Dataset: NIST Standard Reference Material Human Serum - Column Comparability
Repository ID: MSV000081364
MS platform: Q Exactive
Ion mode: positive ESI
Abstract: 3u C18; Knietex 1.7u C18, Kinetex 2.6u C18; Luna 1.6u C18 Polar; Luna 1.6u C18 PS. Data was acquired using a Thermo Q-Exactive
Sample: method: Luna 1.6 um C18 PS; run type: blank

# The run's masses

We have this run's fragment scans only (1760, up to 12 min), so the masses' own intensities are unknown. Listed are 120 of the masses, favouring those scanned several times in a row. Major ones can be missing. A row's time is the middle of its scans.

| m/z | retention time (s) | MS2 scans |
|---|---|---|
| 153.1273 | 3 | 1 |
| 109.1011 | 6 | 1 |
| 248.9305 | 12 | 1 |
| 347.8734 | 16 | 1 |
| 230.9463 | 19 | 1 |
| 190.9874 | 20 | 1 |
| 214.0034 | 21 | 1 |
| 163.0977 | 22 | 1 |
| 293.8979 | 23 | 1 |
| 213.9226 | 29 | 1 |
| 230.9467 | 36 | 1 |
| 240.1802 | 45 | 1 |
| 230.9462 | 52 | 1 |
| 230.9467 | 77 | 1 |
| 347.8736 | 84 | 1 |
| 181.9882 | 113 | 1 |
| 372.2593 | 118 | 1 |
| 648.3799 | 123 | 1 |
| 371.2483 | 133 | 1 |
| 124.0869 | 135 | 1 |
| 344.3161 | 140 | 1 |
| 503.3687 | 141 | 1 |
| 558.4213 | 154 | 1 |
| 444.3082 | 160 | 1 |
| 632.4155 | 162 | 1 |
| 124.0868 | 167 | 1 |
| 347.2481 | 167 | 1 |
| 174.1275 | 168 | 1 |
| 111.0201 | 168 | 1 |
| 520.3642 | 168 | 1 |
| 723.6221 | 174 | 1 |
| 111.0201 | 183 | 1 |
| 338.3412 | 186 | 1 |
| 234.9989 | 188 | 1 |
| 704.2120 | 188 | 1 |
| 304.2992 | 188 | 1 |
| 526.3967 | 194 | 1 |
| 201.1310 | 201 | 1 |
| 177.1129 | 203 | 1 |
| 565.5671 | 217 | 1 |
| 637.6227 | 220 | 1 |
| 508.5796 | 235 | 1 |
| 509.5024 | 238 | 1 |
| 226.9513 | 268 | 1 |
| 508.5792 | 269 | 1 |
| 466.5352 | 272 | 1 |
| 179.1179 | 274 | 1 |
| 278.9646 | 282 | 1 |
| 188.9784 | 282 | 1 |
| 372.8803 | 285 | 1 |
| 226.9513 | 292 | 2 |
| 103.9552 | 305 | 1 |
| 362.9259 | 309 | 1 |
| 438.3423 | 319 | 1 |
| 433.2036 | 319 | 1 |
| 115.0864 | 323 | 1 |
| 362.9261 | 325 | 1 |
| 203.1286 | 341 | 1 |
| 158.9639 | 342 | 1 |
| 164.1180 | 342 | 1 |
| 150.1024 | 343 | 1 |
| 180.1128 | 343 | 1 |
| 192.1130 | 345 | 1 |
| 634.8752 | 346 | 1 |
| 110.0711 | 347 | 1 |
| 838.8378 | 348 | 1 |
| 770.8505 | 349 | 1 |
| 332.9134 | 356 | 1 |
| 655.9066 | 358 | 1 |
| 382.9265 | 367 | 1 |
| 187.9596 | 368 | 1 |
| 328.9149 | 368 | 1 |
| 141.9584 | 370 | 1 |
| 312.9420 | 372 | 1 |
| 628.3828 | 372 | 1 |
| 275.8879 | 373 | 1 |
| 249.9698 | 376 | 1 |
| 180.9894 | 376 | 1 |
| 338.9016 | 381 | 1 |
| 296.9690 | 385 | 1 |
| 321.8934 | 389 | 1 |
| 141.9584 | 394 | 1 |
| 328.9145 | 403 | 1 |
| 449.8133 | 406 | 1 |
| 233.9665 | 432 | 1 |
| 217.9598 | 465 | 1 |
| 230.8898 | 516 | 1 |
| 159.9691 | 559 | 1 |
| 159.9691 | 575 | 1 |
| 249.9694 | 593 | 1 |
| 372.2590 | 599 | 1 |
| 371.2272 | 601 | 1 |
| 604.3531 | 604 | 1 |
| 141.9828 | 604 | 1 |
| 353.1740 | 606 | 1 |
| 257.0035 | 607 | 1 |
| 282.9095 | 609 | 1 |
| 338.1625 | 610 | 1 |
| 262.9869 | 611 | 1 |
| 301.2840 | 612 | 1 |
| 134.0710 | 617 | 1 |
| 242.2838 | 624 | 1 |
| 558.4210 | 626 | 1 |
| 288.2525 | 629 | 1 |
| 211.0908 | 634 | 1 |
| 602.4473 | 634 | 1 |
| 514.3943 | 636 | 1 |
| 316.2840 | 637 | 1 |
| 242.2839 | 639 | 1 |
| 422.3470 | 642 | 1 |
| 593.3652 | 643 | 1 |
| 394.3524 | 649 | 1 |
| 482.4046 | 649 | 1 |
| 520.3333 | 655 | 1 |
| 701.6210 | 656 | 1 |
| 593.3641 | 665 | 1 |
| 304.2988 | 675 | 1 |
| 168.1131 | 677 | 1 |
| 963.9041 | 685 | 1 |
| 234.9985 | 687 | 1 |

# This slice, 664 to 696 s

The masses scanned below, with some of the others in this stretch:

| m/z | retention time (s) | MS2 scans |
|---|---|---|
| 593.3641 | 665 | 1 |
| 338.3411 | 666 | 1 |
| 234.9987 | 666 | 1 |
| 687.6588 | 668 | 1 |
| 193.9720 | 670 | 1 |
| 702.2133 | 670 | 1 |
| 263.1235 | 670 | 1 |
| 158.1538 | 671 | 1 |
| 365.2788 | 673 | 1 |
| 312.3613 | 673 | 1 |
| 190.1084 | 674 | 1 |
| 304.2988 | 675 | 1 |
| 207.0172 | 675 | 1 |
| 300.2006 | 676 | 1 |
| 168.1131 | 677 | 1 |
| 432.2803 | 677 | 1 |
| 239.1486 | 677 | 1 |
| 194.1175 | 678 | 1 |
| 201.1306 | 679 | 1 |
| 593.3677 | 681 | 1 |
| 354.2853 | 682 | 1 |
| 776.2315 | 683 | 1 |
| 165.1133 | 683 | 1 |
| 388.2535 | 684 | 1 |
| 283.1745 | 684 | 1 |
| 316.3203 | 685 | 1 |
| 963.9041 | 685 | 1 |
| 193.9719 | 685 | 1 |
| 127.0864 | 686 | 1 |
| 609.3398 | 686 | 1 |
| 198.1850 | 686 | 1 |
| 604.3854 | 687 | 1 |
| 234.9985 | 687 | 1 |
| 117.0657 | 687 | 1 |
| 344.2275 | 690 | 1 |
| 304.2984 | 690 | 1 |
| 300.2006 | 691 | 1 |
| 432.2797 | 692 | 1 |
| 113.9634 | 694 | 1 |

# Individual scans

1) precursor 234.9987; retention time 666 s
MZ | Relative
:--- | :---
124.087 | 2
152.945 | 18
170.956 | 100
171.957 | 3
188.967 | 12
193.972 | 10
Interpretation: Reads as inorganic or metal-containing ion.

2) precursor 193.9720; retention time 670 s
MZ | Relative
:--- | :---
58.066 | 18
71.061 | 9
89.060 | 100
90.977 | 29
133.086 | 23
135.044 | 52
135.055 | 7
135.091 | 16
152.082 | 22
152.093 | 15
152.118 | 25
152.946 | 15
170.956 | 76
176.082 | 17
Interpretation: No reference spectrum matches. No formula scored well.

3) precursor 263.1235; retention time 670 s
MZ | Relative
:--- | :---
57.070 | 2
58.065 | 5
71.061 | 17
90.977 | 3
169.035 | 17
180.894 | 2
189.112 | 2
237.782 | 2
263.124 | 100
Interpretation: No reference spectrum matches. No formula scored well.

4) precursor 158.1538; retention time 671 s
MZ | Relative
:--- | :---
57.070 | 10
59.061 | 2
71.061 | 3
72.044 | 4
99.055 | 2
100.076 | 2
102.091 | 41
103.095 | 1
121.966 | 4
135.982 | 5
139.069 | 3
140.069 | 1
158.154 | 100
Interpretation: Likely formula C9H19NO ([M+H]+, ion C9H20NO+). A better scan would help confirm this.
Candidates for C9H19NO [M+H]+, with the chance of each: N,N-dibutylformamide, CCCCN(C=O)CCCC, p=0.18; N-(2-methylpropyl)pentanamide, CCCCC(=O)NCC(C)C, p=0.04; other, p=0.78

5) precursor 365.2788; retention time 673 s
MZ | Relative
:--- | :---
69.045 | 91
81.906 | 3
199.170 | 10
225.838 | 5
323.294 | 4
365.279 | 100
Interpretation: Ion formula probably C21H37N2O3+.

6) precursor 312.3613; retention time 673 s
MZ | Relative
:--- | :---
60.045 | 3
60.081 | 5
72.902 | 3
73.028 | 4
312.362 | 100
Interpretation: Ion formula probably C21H46N+.

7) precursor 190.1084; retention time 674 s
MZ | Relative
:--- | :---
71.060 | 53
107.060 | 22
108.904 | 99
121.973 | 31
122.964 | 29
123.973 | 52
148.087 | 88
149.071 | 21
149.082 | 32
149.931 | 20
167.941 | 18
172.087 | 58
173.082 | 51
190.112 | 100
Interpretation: Ion formula probably C9H12N5+. This spectrum alone may not be enough to confirm it.

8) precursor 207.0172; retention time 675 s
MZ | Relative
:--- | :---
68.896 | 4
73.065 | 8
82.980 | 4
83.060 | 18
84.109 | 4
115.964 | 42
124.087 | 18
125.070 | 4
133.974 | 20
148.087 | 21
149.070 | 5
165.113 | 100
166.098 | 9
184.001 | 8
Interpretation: Reads as inorganic or metal-containing ion. A better scan would help confirm this.

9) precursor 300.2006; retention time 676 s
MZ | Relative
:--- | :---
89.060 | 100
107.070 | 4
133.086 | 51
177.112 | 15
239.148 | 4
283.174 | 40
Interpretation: Fragment formulas: 133.086 C6H13O3+, 89.060 C4H9O2+. Hexaethylene glycol, OCCOCCOCCOCCOCCOCCO or a close isomer (C12H26O7, [M+NH4]+). Class: Organooxygen compounds.
Candidates for C12H26O7 [M+NH4]+, with the chance of each: Hexaethylene glycol, OCCOCCOCCOCCOCCOCCO, p=0.47; other, p=0.53

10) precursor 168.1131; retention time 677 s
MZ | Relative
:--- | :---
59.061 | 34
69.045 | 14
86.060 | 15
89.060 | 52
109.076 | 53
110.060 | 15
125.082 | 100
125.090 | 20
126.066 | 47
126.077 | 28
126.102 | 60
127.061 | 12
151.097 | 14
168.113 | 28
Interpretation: Ion formula C8H14N3O+; adduct and structure open.

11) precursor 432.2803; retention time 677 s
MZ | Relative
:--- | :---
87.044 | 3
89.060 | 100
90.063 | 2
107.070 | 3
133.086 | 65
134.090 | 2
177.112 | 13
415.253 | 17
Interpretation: Assigned product ions: 415.253 C18H39O10+, 177.112 C8H17O4+, 133.086 C6H13O3+, 89.060 C4H9O2+. Nonaethylene glycol, OCCOCCOCCOCCOCCOCCOCCOCCOCCO or a close isomer (C18H38O10, [M+NH4]+). Class: Organooxygen compounds.
Candidates for C18H38O10 [M+NH4]+, with the chance of each: Nonaethylene glycol, OCCOCCOCCOCCOCCOCCOCCOCCOCCO, p=0.44; other, p=0.56

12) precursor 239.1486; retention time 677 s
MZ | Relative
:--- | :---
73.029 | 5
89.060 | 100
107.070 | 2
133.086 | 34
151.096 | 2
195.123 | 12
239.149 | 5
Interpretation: Likely pentaethylene glycol, OCCOCCOCCOCCOCCO or a close isomer (C10H22O6, [M+H]+). Class: Organooxygen compounds.
Candidates for C10H22O6 [M+H]+, with the chance of each: pentaethylene glycol, OCCOCCOCCOCCOCCO, p=0.45; other, p=0.55

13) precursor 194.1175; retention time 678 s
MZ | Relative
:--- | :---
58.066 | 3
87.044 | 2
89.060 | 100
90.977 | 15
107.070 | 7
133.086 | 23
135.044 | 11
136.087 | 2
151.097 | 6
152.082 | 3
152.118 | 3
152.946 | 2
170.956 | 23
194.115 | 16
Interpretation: Ion formula probably C11H16NO2+.

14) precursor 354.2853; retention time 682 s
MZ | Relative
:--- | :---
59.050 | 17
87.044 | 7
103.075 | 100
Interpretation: Likely formula C17H36O6 ([M+NH4]+, ion C17H40NO6+). Class: Organooxygen compounds.
Candidates for C17H36O6 [M+NH4]+, with the chance of each: CCCCOCCOCCOCOCCOCCOCCCC, p=0.24; other, p=0.76

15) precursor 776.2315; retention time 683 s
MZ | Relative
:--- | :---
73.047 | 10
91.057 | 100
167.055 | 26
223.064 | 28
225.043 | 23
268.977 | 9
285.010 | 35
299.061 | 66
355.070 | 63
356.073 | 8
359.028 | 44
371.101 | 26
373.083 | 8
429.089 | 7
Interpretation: Reads as siloxane background ion.

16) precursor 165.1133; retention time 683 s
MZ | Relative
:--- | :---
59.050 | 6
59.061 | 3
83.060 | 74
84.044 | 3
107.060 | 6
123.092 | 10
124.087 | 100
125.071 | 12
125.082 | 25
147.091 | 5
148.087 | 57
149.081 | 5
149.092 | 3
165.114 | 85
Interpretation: Ion formula C8H13N4+; adduct and structure open.

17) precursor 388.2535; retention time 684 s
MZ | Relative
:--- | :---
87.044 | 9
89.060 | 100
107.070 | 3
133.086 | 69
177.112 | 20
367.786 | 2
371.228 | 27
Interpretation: Octaethylene glycol, OCCOCCOCCOCCOCCOCCOCCOCCO or a close isomer (C16H34O9, [M+NH4]+). Class: Organooxygen compounds.
Candidates for C16H34O9 [M+NH4]+, with the chance of each: Octaethylene glycol, OCCOCCOCCOCCOCCOCCOCCOCCO, p=0.45; other, p=0.55

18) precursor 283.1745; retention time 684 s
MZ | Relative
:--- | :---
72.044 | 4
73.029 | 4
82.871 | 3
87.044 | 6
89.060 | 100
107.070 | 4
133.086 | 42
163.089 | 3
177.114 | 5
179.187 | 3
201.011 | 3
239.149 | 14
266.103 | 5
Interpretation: Fragment formulas: 239.149 C10H23O6+, 133.086 C6H13O3+, 89.060 C4H9O2+, 87.044 C4H7O2+. Level 2: Hexaethylene glycol | C12H26O7 | [M+H]+ | OCCOCCOCCOCCOCCOCCO. Compound class: Organic oxygen compounds / Organooxygen compounds.

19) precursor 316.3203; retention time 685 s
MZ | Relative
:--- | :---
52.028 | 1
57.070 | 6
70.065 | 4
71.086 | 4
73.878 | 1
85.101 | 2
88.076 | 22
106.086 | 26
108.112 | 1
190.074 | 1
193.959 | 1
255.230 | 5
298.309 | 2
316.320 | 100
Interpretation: Ion formula C19H42NO2+; adduct and structure open.

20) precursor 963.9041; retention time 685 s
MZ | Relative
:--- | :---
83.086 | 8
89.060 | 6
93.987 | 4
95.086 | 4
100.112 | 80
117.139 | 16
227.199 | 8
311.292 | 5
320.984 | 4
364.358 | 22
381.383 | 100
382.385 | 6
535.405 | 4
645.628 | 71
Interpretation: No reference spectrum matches. No formula scored well.

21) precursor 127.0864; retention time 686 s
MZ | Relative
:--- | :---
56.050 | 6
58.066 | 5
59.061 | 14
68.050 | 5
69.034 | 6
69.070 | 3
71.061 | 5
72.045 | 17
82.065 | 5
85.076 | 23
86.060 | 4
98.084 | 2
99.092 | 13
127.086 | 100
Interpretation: Ion formula C6H11N2O+; adduct and structure open.

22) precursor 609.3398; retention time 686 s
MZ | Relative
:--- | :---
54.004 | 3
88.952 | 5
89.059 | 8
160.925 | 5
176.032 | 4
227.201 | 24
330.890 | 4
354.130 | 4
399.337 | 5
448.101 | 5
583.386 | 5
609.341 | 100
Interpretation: [M+Na]+ of C34H50O8, probably Cc1cc(CCC(=O)OCCOCCOCCOC(=O)CCc2cc(C)c(O)c(C(C)(C)C)c2)cc(C(C)(C)C)c1O. Class: Benzene and substituted derivatives. Another ion of the same compound would help confirm this.

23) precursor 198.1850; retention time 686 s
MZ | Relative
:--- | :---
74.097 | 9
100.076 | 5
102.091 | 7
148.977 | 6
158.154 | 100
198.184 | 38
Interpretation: Peaks explained: 158.154 C9H20NO+, 102.091 C5H12NO+, 100.076 C5H10NO+, 74.097 C4H12N+. Likely formula C12H23NO ([M+H]+, ion C12H24NO+).

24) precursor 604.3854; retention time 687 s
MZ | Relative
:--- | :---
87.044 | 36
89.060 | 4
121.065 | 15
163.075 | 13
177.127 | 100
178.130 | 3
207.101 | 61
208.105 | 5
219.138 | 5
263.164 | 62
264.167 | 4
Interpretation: Cc1cc(CCC(=O)OCCOCCOCCOC(=O)CCc2cc(C)c(O)c(C(C)(C)C)c2)cc(C(C)(C)C)c1O or a close isomer (C34H50O8, [M+NH4]+). Class: Benzene and substituted derivatives.
Candidates for C34H50O8 [M+NH4]+, with the chance of each: Cc1cc(CCC(=O)OCCOCCOCCOC(=O)CCc2cc(C)c(O)c(C(C)(C)C)c2)cc(C(C)(C)C)c1O, p=0.43; other, p=0.57

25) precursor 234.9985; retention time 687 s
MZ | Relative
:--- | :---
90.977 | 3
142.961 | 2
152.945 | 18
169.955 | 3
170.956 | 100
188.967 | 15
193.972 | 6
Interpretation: Reads as inorganic or metal-containing ion.

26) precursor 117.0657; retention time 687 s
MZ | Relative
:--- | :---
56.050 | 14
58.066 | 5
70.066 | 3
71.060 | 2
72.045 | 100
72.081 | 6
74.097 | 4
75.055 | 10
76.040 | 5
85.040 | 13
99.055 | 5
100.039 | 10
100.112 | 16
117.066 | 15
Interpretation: Likely formula C4H8N2O2 ([M+H]+, ion C4H9N2O2+).

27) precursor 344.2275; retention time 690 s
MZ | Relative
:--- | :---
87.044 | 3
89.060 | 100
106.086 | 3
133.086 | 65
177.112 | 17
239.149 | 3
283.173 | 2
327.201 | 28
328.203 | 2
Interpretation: Assigned product ions: 133.086 C6H13O3+, 89.060 C4H9O2+. heptaethylene glycol, OCCOCCOCCOCCOCCOCCOCCO or a close isomer (C14H30O8, [M+NH4]+). Class: Organooxygen compounds.
Candidates for C14H30O8 [M+NH4]+, with the chance of each: heptaethylene glycol, OCCOCCOCCOCCOCCOCCOCCO, p=0.48; other, p=0.52

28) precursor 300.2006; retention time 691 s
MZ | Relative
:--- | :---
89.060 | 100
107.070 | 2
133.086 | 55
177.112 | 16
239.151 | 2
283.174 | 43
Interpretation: Hexaethylene glycol, OCCOCCOCCOCCOCCOCCO or a close isomer (C12H26O7, [M+NH4]+). Class: Organooxygen compounds.
Candidates for C12H26O7 [M+NH4]+, with the chance of each: Hexaethylene glycol, OCCOCCOCCOCCOCCOCCO, p=0.47; other, p=0.53

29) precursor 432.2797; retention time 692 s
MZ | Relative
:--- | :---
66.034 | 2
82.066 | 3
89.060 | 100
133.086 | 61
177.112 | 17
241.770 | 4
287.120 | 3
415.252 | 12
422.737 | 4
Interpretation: Nonaethylene glycol, OCCOCCOCCOCCOCCOCCOCCOCCOCCO or a close isomer (C18H38O10, [M+NH4]+). Class: Organooxygen compounds.
Candidates for C18H38O10 [M+NH4]+, with the chance of each: Nonaethylene glycol, OCCOCCOCCOCCOCCOCCOCCOCCOCCO, p=0.43; other, p=0.57

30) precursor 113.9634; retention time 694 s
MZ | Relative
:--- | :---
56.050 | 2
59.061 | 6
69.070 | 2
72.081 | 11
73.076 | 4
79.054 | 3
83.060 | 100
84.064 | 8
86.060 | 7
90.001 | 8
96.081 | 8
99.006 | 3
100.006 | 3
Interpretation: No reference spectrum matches. No formula scored well.

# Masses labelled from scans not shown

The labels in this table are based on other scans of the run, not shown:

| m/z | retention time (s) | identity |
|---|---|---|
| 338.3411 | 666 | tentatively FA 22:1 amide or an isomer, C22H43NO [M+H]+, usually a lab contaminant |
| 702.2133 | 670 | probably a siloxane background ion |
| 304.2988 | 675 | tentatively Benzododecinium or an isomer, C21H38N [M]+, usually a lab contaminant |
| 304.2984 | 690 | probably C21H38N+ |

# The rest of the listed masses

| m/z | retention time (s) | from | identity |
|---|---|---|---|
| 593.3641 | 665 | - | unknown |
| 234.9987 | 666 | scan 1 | probably an inorganic or metal-containing ion |
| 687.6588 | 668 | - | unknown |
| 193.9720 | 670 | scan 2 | unknown |
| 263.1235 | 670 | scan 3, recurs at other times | unknown (perhaps background, or a peak's tail) |
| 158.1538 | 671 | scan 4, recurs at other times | probably C9H19NO [M+H]+ (perhaps background, or a peak's tail) |
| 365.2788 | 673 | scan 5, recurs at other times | tentatively C21H37N2O3+ (perhaps background, or a peak's tail) |
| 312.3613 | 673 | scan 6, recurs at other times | tentatively C21H46N+ (perhaps background, or a peak's tail) |
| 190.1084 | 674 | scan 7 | tentatively C9H12N5+ |
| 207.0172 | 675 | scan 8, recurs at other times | probably an inorganic or metal-containing ion (perhaps background, or a peak's tail) |
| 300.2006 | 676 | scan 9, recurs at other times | Hexaethylene glycol or an isomer, C12H26O7 [M+NH4]+, usually a lab contaminant (perhaps background, or a peak's tail) |
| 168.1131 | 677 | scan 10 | C8H14N3O+ |
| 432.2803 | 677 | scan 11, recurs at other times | Nonaethylene glycol or an isomer, C18H38O10 [M+NH4]+, usually a lab contaminant (perhaps background, or a peak's tail) |
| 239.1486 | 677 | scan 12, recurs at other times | likely pentaethylene glycol or an isomer, C10H22O6 [M+H]+, usually a lab contaminant (perhaps background, or a peak's tail) |
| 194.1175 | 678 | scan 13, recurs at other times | tentatively C11H16NO2+ (perhaps background, or a peak's tail) |
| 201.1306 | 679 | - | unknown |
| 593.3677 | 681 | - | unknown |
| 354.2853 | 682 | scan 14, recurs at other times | probably C17H36O6 [M+NH4]+ (perhaps background, or a peak's tail) |
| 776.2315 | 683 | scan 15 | probably a siloxane background ion |
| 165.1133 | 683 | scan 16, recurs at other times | C8H13N4+ (perhaps background, or a peak's tail) |
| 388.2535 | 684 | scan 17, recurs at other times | Octaethylene glycol or an isomer, C16H34O9 [M+NH4]+, usually a lab contaminant (perhaps background, or a peak's tail) |
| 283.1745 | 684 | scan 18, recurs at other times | putatively Hexaethylene glycol, C12H26O7 [M+H]+, usually a lab contaminant (perhaps background, or a peak's tail) |
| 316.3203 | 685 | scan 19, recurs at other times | C19H42NO2+ (perhaps background, or a peak's tail) |
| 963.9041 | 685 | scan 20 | unknown |
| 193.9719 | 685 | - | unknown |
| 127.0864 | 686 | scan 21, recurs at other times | C6H11N2O+ (perhaps background, or a peak's tail) |
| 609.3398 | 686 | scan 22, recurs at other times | likely Cc1cc(CCC(=O)OCCOCCOCCOC(=O)CCc2cc(C)c(O)c(C(C)(C)C)c2)cc(C(C)(C)C)c1O, C34H50O8 [M+Na]+, usually a lab contaminant (perhaps background, or a peak's tail) |
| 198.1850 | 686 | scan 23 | probably C12H23NO [M+H]+ |
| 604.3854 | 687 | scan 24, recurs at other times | Cc1cc(CCC(=O)OCCOCCOCCOC(=O)CCc2cc(C)c(O)c(C(C)(C)C)c2)cc(C(C)(C)C)c1O or an isomer, C34H50O8 [M+NH4]+, usually a lab contaminant (perhaps background, or a peak's tail) |
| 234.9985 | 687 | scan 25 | probably an inorganic or metal-containing ion |
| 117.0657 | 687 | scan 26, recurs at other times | probably C4H8N2O2 [M+H]+ (perhaps background, or a peak's tail) |
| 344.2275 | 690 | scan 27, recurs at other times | heptaethylene glycol or an isomer, C14H30O8 [M+NH4]+, usually a lab contaminant (perhaps background, or a peak's tail) |
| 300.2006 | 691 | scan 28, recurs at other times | Hexaethylene glycol or an isomer, C12H26O7 [M+NH4]+, usually a lab contaminant (perhaps background, or a peak's tail) |
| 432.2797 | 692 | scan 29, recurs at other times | Nonaethylene glycol or an isomer, C18H38O10 [M+NH4]+, usually a lab contaminant (perhaps background, or a peak's tail) |
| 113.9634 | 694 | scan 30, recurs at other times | unknown (perhaps background, or a peak's tail) |